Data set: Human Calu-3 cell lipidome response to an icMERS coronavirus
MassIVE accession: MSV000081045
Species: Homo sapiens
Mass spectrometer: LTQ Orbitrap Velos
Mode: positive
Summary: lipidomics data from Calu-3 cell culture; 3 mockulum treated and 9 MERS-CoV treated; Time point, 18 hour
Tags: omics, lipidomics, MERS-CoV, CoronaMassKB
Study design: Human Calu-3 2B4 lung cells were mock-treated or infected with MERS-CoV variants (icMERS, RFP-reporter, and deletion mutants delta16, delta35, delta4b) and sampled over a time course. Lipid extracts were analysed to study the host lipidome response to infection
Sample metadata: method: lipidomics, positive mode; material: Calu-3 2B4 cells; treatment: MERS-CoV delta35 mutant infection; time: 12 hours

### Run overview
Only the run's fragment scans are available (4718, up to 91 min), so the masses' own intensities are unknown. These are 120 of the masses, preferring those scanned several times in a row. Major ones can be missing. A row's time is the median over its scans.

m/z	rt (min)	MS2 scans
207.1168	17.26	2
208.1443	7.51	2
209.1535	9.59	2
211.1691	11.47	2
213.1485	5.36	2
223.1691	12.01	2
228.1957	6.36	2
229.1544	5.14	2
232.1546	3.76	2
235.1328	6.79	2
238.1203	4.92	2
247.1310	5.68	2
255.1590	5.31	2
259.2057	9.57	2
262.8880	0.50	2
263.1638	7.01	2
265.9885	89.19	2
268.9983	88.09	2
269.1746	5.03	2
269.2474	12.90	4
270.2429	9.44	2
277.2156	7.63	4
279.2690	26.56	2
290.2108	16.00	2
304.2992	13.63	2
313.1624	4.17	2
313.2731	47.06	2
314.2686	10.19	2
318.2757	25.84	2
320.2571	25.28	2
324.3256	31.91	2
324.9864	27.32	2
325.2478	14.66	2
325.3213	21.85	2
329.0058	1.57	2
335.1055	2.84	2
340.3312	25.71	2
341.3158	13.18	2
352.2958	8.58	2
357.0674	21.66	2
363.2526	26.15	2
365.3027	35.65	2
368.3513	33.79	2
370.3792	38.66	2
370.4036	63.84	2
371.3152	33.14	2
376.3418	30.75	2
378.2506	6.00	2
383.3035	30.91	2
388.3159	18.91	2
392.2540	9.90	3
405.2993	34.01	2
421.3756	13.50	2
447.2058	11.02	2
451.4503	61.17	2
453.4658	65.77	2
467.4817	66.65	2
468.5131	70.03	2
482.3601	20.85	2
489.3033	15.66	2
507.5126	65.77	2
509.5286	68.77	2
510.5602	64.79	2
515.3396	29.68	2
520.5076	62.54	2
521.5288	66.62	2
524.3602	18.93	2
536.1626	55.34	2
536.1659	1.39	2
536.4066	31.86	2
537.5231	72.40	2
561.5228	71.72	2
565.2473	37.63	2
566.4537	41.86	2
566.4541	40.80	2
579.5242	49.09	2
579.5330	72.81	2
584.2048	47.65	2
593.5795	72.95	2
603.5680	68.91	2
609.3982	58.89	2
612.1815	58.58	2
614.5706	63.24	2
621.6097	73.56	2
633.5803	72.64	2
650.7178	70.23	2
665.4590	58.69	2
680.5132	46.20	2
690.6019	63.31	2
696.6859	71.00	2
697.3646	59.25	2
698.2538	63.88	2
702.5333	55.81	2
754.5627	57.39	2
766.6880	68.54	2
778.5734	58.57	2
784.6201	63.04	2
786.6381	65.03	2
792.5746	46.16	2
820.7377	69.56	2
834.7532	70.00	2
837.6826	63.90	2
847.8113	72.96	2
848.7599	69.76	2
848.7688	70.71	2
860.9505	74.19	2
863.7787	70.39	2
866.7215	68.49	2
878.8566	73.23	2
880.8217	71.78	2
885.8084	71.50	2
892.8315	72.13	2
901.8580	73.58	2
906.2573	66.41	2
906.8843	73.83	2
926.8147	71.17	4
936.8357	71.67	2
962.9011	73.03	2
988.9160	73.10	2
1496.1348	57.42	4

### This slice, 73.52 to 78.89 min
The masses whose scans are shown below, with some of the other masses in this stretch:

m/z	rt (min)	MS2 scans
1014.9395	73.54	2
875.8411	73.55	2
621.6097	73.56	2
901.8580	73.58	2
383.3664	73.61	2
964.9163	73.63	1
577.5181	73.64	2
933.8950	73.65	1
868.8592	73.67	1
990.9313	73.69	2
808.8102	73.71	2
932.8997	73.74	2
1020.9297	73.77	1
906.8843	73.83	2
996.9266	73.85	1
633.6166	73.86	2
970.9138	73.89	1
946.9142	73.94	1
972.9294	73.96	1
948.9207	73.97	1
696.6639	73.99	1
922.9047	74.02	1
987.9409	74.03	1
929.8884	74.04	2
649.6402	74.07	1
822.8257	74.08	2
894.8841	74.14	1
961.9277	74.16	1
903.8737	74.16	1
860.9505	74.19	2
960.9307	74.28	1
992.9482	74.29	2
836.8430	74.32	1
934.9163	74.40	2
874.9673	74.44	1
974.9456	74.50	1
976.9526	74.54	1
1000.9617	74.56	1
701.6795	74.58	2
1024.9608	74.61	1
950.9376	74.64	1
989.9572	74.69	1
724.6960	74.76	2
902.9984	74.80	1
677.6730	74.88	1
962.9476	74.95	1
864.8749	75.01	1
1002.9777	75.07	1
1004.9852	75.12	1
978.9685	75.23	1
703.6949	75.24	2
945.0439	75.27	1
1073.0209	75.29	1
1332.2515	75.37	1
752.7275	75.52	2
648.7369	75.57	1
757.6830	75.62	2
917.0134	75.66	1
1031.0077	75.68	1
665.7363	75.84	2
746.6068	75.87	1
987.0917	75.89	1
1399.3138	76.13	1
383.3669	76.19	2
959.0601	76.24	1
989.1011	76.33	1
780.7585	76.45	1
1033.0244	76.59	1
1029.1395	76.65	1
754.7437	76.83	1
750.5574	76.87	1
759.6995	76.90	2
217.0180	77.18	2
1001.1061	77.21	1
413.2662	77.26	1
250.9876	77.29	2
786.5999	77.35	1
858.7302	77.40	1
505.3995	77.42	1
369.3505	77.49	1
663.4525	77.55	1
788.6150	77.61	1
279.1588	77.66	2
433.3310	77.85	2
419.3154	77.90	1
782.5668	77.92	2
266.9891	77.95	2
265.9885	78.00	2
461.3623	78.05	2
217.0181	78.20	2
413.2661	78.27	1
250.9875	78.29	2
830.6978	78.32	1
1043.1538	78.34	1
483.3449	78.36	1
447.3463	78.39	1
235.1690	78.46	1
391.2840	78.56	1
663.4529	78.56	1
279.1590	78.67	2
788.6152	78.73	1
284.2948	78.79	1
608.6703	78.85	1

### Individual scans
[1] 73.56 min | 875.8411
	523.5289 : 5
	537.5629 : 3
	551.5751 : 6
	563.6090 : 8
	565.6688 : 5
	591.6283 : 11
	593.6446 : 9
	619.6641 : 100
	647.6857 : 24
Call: Ion formula probably C57H111O5+. A better scan would help confirm this.

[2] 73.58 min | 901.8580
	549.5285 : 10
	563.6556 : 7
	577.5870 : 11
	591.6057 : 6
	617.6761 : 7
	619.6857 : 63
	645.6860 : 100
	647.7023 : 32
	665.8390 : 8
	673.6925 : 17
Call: The ion is C59H113O5+. A better scan would help confirm this.

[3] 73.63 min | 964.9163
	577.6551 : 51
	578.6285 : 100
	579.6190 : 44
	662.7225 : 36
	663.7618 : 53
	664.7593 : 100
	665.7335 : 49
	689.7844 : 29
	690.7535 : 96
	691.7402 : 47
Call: Ion formula probably C61H120NO6+. What was isolated is the M+2 isotope of that ion.

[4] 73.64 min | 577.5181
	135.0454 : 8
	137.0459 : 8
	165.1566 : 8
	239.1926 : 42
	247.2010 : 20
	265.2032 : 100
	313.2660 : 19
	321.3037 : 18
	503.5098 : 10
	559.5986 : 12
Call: Ion formula probably C37H69O4+. A better scan would help confirm this. Some main peaks are unassigned, so the spectrum may be mixed.

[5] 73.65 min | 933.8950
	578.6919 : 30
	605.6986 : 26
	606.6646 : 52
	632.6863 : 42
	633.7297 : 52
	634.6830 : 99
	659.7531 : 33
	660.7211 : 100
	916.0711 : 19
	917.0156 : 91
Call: Ion formula probably C59H117N2O5+. A better scan would help confirm this.

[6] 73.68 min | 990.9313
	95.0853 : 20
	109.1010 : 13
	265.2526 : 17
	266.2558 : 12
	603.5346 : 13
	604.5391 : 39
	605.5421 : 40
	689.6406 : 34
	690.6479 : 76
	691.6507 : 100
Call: Ion formula probably C63H122NO6+. What was isolated is the M+2 isotope of that ion.

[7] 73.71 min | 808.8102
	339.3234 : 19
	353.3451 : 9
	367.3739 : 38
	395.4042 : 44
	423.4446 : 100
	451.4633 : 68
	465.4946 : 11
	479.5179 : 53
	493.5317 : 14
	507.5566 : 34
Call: Ion formula probably C52H106NO4+. A better scan would help confirm this.

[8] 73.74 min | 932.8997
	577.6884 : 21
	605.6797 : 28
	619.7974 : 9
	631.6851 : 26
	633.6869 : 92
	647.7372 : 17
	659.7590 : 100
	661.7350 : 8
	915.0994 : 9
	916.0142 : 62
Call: The ion is C60H118NO5+. A better scan would help confirm this.

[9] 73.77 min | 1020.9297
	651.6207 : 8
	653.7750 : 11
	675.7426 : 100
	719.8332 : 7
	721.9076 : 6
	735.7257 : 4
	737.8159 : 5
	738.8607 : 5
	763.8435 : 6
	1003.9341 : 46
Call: Ion formula probably C67H122NO5+. A better scan would help confirm this.

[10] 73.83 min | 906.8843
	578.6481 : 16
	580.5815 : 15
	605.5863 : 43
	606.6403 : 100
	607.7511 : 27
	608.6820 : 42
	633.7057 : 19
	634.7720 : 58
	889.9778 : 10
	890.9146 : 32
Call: Ion formula probably C58H116NO5+.

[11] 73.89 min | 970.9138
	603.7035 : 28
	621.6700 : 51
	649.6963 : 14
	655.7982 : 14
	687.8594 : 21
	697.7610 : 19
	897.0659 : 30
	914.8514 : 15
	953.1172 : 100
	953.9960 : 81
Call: Ion formula probably C63H120NO5+. A better scan would help confirm this.

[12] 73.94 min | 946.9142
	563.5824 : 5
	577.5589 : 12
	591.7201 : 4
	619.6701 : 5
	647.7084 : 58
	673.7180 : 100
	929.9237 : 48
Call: Ion formula probably C61H120NO5+. A better scan would help confirm this.

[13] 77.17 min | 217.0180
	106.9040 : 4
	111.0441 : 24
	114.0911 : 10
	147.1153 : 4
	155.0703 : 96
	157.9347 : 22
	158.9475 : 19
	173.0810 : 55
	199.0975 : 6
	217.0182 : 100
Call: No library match. Formula: undetermined. By mass alone: 111.0441 C6H7O2+.

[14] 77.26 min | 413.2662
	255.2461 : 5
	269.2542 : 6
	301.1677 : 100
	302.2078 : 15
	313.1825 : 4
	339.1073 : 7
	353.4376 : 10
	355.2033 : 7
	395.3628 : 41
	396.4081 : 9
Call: Ion formula probably C24H38NaO4+. A better scan would help confirm this.

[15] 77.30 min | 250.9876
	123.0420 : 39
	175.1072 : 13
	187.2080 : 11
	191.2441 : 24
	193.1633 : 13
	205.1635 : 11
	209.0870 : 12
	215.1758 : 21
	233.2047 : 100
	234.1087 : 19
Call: Likely inorganic or metal-containing ion. A better scan would help confirm this.

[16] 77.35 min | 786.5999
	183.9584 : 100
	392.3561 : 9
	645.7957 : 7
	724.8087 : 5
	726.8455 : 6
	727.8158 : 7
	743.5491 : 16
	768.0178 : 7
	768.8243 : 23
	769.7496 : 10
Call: Ion formula probably C44H85NO8P+. Some main peaks are unassigned, so the spectrum may be mixed.

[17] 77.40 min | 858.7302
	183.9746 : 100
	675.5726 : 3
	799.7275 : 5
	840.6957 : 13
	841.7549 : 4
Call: Ion formula probably C50H101NO7P+. Another ion of the same compound would help confirm this. Some main peaks are unassigned, so the spectrum may be mixed.

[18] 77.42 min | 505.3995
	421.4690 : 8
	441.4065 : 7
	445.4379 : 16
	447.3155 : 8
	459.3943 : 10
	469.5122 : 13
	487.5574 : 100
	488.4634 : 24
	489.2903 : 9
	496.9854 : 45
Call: Ion formula probably C30H53N2O4+. A better scan would help confirm this. Some main peaks are unassigned, so the spectrum may be mixed.

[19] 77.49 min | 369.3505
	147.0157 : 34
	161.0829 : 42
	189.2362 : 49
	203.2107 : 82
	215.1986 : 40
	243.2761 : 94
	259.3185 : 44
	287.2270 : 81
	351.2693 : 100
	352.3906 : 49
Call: Ion formula probably C27H45+. A better scan would help confirm this. Some main peaks are unassigned, so the spectrum may be mixed.

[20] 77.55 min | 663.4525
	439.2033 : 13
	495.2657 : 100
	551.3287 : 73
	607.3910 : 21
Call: Tentatively Tris(2,4-di-tert-butylphenyl)phosphate, CC(C)(C)c1ccc(OP(=O)(Oc2ccc(C(C)(C)C)cc2C(C)(C)C)Oc2ccc(C(C)(C)C)cc2C(C)(C)C)c(C(C)(C)C)c1 (C42H63O4P, [M+H]+).
Ranked candidates for C42H63O4P [M+H]+: Tris(2,4-di-tert-butylphenyl)phosphate, CC(C)(C)c1ccc(OP(=O)(Oc2ccc(C(C)(C)C)cc2C(C)(C)C)Oc2ccc(C(C)(C)C)cc2C(C)(C)C)c(C(C)(C)C)c1 (0.54); tris(3,5-ditert-butylphenyl) phosphate, CC(C)(C)c1cc(OP(=O)(Oc2cc(C(C)(C)C)cc(C(C)(C)C)c2)Oc2cc(C(C)(C)C)cc(C(C)(C)C)c2)cc(C(C)(C)C)c1 (0.04); something else (0.42)
Peak formulas, by exact mass: 439.2033: C26H32O4P+; 495.2657: C30H40O4P+ (C12H24 lost); 551.3287: C34H48O4P+ (C8H16 lost); 607.3910: C38H56O4P+ (C4H8 lost)

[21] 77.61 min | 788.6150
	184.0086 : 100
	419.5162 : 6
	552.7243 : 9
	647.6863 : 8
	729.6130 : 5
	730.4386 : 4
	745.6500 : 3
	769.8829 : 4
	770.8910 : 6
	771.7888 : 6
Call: Ion formula probably C44H87NO8P+.

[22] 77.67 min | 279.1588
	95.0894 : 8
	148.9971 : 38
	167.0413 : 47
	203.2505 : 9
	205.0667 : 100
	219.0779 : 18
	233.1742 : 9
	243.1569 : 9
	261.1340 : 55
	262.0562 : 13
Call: The ion is C16H23O4+. A better scan would help confirm this. Some main peaks are unassigned, so the spectrum may be mixed.

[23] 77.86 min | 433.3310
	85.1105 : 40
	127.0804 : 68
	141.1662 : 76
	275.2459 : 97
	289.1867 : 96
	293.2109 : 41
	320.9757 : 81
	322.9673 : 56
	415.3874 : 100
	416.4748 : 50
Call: Ion formula probably C27H45O4+. Some main peaks are unassigned, so the spectrum may be mixed.

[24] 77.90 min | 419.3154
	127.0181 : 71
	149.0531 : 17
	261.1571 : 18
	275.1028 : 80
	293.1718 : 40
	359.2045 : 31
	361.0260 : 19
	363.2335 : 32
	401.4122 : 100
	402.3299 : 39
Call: Ion formula probably C26H43O4+. A better scan would help confirm this. Some main peaks are unassigned, so the spectrum may be mixed.

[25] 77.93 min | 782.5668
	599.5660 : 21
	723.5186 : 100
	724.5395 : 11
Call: Tentatively the lipid PC 36:4 (C44H80NO8P, [M+H]+).
Peak formulas, by exact mass: 723.5186: C41H74NO7P+•; 724.5395: C42H77O7P+•

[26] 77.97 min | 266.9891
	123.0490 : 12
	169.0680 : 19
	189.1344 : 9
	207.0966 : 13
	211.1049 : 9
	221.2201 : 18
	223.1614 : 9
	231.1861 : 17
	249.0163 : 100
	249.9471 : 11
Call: Likely inorganic or metal-containing ion. A better scan would help confirm this.

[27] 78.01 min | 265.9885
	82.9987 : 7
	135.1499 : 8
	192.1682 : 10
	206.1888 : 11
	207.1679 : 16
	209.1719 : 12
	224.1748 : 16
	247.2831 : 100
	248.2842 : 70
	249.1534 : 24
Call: Likely inorganic or metal-containing ion. A better scan would help confirm this.

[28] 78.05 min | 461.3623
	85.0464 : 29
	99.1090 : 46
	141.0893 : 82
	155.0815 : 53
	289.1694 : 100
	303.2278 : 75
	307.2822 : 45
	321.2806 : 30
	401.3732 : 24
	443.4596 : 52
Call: Ion formula probably C29H49O4+. A better scan would help confirm this. Some main peaks are unassigned, so the spectrum may be mixed.

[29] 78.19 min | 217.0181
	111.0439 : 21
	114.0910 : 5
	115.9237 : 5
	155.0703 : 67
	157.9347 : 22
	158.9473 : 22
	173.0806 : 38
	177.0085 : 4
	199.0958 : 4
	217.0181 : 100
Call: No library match. Formula: undetermined. By mass alone: 111.0439 C6H7O2+.

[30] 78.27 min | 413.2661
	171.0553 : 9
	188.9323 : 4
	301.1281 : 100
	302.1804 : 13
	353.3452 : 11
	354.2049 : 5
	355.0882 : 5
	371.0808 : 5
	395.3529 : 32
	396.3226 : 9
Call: Ion formula probably C24H38NaO4+. A better scan would help confirm this.

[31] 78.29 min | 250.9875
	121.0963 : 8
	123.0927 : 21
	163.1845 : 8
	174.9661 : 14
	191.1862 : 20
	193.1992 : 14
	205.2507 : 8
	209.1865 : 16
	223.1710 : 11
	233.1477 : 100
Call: Likely inorganic or metal-containing ion. A better scan would help confirm this.

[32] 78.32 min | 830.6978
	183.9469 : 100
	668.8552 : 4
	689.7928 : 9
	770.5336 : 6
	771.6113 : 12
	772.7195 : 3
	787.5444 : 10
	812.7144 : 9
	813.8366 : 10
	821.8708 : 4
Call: Ion formula probably C48H97NO7P+. A better scan would help confirm this. Some main peaks are unassigned, so the spectrum may be mixed.

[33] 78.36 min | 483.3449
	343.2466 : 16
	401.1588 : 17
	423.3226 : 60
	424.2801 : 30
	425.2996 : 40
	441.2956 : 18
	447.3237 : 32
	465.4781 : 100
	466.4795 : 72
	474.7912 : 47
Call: Ion formula probably C29H48NaO4+. A better scan would help confirm this.

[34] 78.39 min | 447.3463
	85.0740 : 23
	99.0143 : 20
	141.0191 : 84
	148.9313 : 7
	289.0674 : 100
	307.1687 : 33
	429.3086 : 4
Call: Ion formula probably C28H47O4+. A better scan would help confirm this. Some main peaks are unassigned, so the spectrum may be mixed.

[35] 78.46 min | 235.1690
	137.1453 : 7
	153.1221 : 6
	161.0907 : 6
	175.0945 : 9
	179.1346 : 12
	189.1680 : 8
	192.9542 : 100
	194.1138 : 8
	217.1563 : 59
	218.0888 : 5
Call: Likely formula C15H22O2 ([M+H]+, ion C15H23O2+). Some main peaks are unassigned, so the spectrum may be mixed.

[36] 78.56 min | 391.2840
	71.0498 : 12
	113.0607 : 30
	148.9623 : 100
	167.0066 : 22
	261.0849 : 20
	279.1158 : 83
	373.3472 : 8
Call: Ion formula probably C24H39O4+. A better scan would help confirm this. Some main peaks are unassigned, so the spectrum may be mixed.

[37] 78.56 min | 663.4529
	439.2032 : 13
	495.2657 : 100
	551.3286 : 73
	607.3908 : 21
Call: Tentatively Tris(2,4-di-tert-butylphenyl)phosphate, CC(C)(C)c1ccc(OP(=O)(Oc2ccc(C(C)(C)C)cc2C(C)(C)C)Oc2ccc(C(C)(C)C)cc2C(C)(C)C)c(C(C)(C)C)c1 (C42H63O4P, [M+H]+). Class: Organic phosphoric acids and derivatives.
Ranked candidates for C42H63O4P [M+H]+: Tris(2,4-di-tert-butylphenyl)phosphate, CC(C)(C)c1ccc(OP(=O)(Oc2ccc(C(C)(C)C)cc2C(C)(C)C)Oc2ccc(C(C)(C)C)cc2C(C)(C)C)c(C(C)(C)C)c1 (0.54); tris(3,5-ditert-butylphenyl) phosphate, CC(C)(C)c1cc(OP(=O)(Oc2cc(C(C)(C)C)cc(C(C)(C)C)c2)Oc2cc(C(C)(C)C)cc(C(C)(C)C)c2)cc(C(C)(C)C)c1 (0.04); something else (0.42)
Peak formulas, by exact mass: 439.2032: C26H32O4P+; 495.2657: C30H40O4P+ (C12H24 lost); 551.3286: C34H48O4P+ (C8H16 lost); 607.3908: C38H56O4P+ (C4H8 lost)

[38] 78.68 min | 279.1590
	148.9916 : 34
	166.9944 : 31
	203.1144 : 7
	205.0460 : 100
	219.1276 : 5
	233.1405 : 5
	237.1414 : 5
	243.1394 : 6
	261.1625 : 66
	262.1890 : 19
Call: The ion is C16H23O4+. A better scan would help confirm this. Some main peaks are unassigned, so the spectrum may be mixed.

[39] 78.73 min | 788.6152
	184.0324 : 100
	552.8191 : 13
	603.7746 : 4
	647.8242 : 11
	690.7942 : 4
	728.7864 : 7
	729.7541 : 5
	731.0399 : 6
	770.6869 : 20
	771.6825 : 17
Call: Ion formula probably C44H87NO8P+.

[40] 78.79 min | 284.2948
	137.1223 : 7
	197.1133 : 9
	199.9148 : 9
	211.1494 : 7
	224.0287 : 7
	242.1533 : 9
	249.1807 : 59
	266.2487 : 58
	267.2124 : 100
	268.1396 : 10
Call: Ion formula probably C18H38NO+. Some main peaks are unassigned, so the spectrum may be mixed.

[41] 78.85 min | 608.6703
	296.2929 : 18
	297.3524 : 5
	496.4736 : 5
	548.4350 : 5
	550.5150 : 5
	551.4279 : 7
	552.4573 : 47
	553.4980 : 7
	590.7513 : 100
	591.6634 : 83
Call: Ion formula probably C41H86NO+. A better scan would help confirm this.

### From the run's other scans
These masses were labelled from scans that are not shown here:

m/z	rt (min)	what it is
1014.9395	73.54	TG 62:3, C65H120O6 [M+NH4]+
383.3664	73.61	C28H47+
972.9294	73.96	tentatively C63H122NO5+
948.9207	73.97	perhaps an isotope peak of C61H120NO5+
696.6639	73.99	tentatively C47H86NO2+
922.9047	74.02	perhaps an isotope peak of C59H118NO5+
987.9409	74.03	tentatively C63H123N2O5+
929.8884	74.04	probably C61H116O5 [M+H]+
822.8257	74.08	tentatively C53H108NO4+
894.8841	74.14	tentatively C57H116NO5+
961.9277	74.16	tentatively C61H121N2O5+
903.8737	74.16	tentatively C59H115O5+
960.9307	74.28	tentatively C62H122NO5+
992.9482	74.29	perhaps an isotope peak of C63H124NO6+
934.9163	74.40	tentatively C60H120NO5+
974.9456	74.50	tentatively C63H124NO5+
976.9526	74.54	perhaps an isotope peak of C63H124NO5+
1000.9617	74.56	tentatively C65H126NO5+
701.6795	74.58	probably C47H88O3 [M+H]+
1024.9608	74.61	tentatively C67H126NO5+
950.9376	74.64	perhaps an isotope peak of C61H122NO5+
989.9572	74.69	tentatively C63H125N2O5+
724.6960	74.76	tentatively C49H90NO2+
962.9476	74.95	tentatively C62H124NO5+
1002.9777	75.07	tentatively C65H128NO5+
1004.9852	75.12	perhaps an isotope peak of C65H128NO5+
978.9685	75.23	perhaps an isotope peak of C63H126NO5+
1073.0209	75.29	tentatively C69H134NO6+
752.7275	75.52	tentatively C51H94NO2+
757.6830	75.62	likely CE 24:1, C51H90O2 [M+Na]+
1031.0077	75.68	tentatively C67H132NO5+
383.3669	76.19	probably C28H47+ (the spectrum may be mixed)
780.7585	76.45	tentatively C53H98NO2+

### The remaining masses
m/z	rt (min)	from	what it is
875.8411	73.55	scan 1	tentatively C57H111O5+
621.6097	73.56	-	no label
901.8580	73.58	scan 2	probably C59H113O5+
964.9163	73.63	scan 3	perhaps an isotope peak of C61H120NO6+
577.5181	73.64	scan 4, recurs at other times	tentatively C37H69O4+ (the spectrum may be mixed) (perhaps background, or a peak's tail)
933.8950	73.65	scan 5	tentatively C59H117N2O5+
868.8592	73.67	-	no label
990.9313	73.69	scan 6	perhaps an isotope peak of C63H122NO6+
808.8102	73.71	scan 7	tentatively C52H106NO4+
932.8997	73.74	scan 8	probably C60H118NO5+
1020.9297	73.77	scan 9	tentatively C67H122NO5+
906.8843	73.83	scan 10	tentatively C58H116NO5+
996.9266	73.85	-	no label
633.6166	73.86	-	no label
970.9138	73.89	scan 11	tentatively C63H120NO5+
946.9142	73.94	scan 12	tentatively C61H120NO5+
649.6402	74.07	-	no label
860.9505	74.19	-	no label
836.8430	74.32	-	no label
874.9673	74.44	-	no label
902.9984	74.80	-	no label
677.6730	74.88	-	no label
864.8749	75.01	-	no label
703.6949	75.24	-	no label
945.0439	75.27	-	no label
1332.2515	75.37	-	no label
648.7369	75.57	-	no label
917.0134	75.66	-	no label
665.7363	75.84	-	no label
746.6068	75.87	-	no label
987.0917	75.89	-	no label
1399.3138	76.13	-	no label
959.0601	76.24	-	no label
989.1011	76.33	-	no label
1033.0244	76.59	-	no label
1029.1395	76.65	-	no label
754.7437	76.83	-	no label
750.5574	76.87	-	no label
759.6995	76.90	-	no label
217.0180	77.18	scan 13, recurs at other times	no label (perhaps background, or a peak's tail)
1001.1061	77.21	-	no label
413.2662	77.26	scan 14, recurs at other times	tentatively C24H38NaO4+ (perhaps background, or a peak's tail)
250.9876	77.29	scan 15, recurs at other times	probably an inorganic or metal-containing ion (perhaps background, or a peak's tail)
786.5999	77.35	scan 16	tentatively C44H85NO8P+ (the spectrum may be mixed)
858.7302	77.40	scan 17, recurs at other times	tentatively C50H101NO7P+ (the spectrum may be mixed) (perhaps background, or a peak's tail)
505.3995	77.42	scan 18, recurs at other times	tentatively C30H53N2O4+ (the spectrum may be mixed) (perhaps background, or a peak's tail)
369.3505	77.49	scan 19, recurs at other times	tentatively C27H45+ (the spectrum may be mixed) (perhaps background, or a peak's tail)
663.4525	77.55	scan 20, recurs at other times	tentatively Tris(2,4-di-tert-butylphenyl)phosphate, C42H63O4P [M+H]+, usually a lab contaminant (perhaps background, or a peak's tail)
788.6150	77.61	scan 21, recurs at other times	tentatively C44H87NO8P+ (perhaps background, or a peak's tail)
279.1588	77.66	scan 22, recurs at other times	probably C16H23O4+ (the spectrum may be mixed) (perhaps background, or a peak's tail)
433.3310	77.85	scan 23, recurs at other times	tentatively C27H45O4+ (the spectrum may be mixed) (perhaps background, or a peak's tail)
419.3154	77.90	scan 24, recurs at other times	tentatively C26H43O4+ (the spectrum may be mixed) (perhaps background, or a peak's tail)
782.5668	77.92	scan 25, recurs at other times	tentatively PC 36:4, C44H80NO8P [M+H]+ (perhaps background, or a peak's tail)
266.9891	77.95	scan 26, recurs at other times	probably an inorganic or metal-containing ion (perhaps background, or a peak's tail)
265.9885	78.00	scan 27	probably an inorganic or metal-containing ion
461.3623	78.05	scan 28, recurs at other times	tentatively C29H49O4+ (the spectrum may be mixed) (perhaps background, or a peak's tail)
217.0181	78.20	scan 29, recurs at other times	no label (perhaps background, or a peak's tail)
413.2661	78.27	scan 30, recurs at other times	tentatively C24H38NaO4+ (perhaps background, or a peak's tail)
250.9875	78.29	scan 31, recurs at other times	probably an inorganic or metal-containing ion (perhaps background, or a peak's tail)
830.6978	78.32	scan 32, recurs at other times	tentatively C48H97NO7P+ (the spectrum may be mixed) (perhaps background, or a peak's tail)
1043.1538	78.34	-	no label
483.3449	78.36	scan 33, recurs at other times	tentatively C29H48NaO4+ (perhaps background, or a peak's tail)
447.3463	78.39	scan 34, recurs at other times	tentatively C28H47O4+ (the spectrum may be mixed) (perhaps background, or a peak's tail)
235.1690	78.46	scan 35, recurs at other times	probably C15H22O2 [M+H]+ (the spectrum may be mixed) (perhaps background, or a peak's tail)
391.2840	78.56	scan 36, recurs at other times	tentatively C24H39O4+ (the spectrum may be mixed) (perhaps background, or a peak's tail)
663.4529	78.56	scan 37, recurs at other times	tentatively Tris(2,4-di-tert-butylphenyl)phosphate, C42H63O4P [M+H]+, usually a lab contaminant (perhaps background, or a peak's tail)
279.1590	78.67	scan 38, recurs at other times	probably C16H23O4+ (the spectrum may be mixed) (perhaps background, or a peak's tail)
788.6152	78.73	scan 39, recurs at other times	tentatively C44H87NO8P+ (perhaps background, or a peak's tail)
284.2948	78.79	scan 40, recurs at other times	tentatively C18H38NO+ (the spectrum may be mixed) (perhaps background, or a peak's tail)
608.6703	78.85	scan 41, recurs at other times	tentatively C41H86NO+ (perhaps background, or a peak's tail)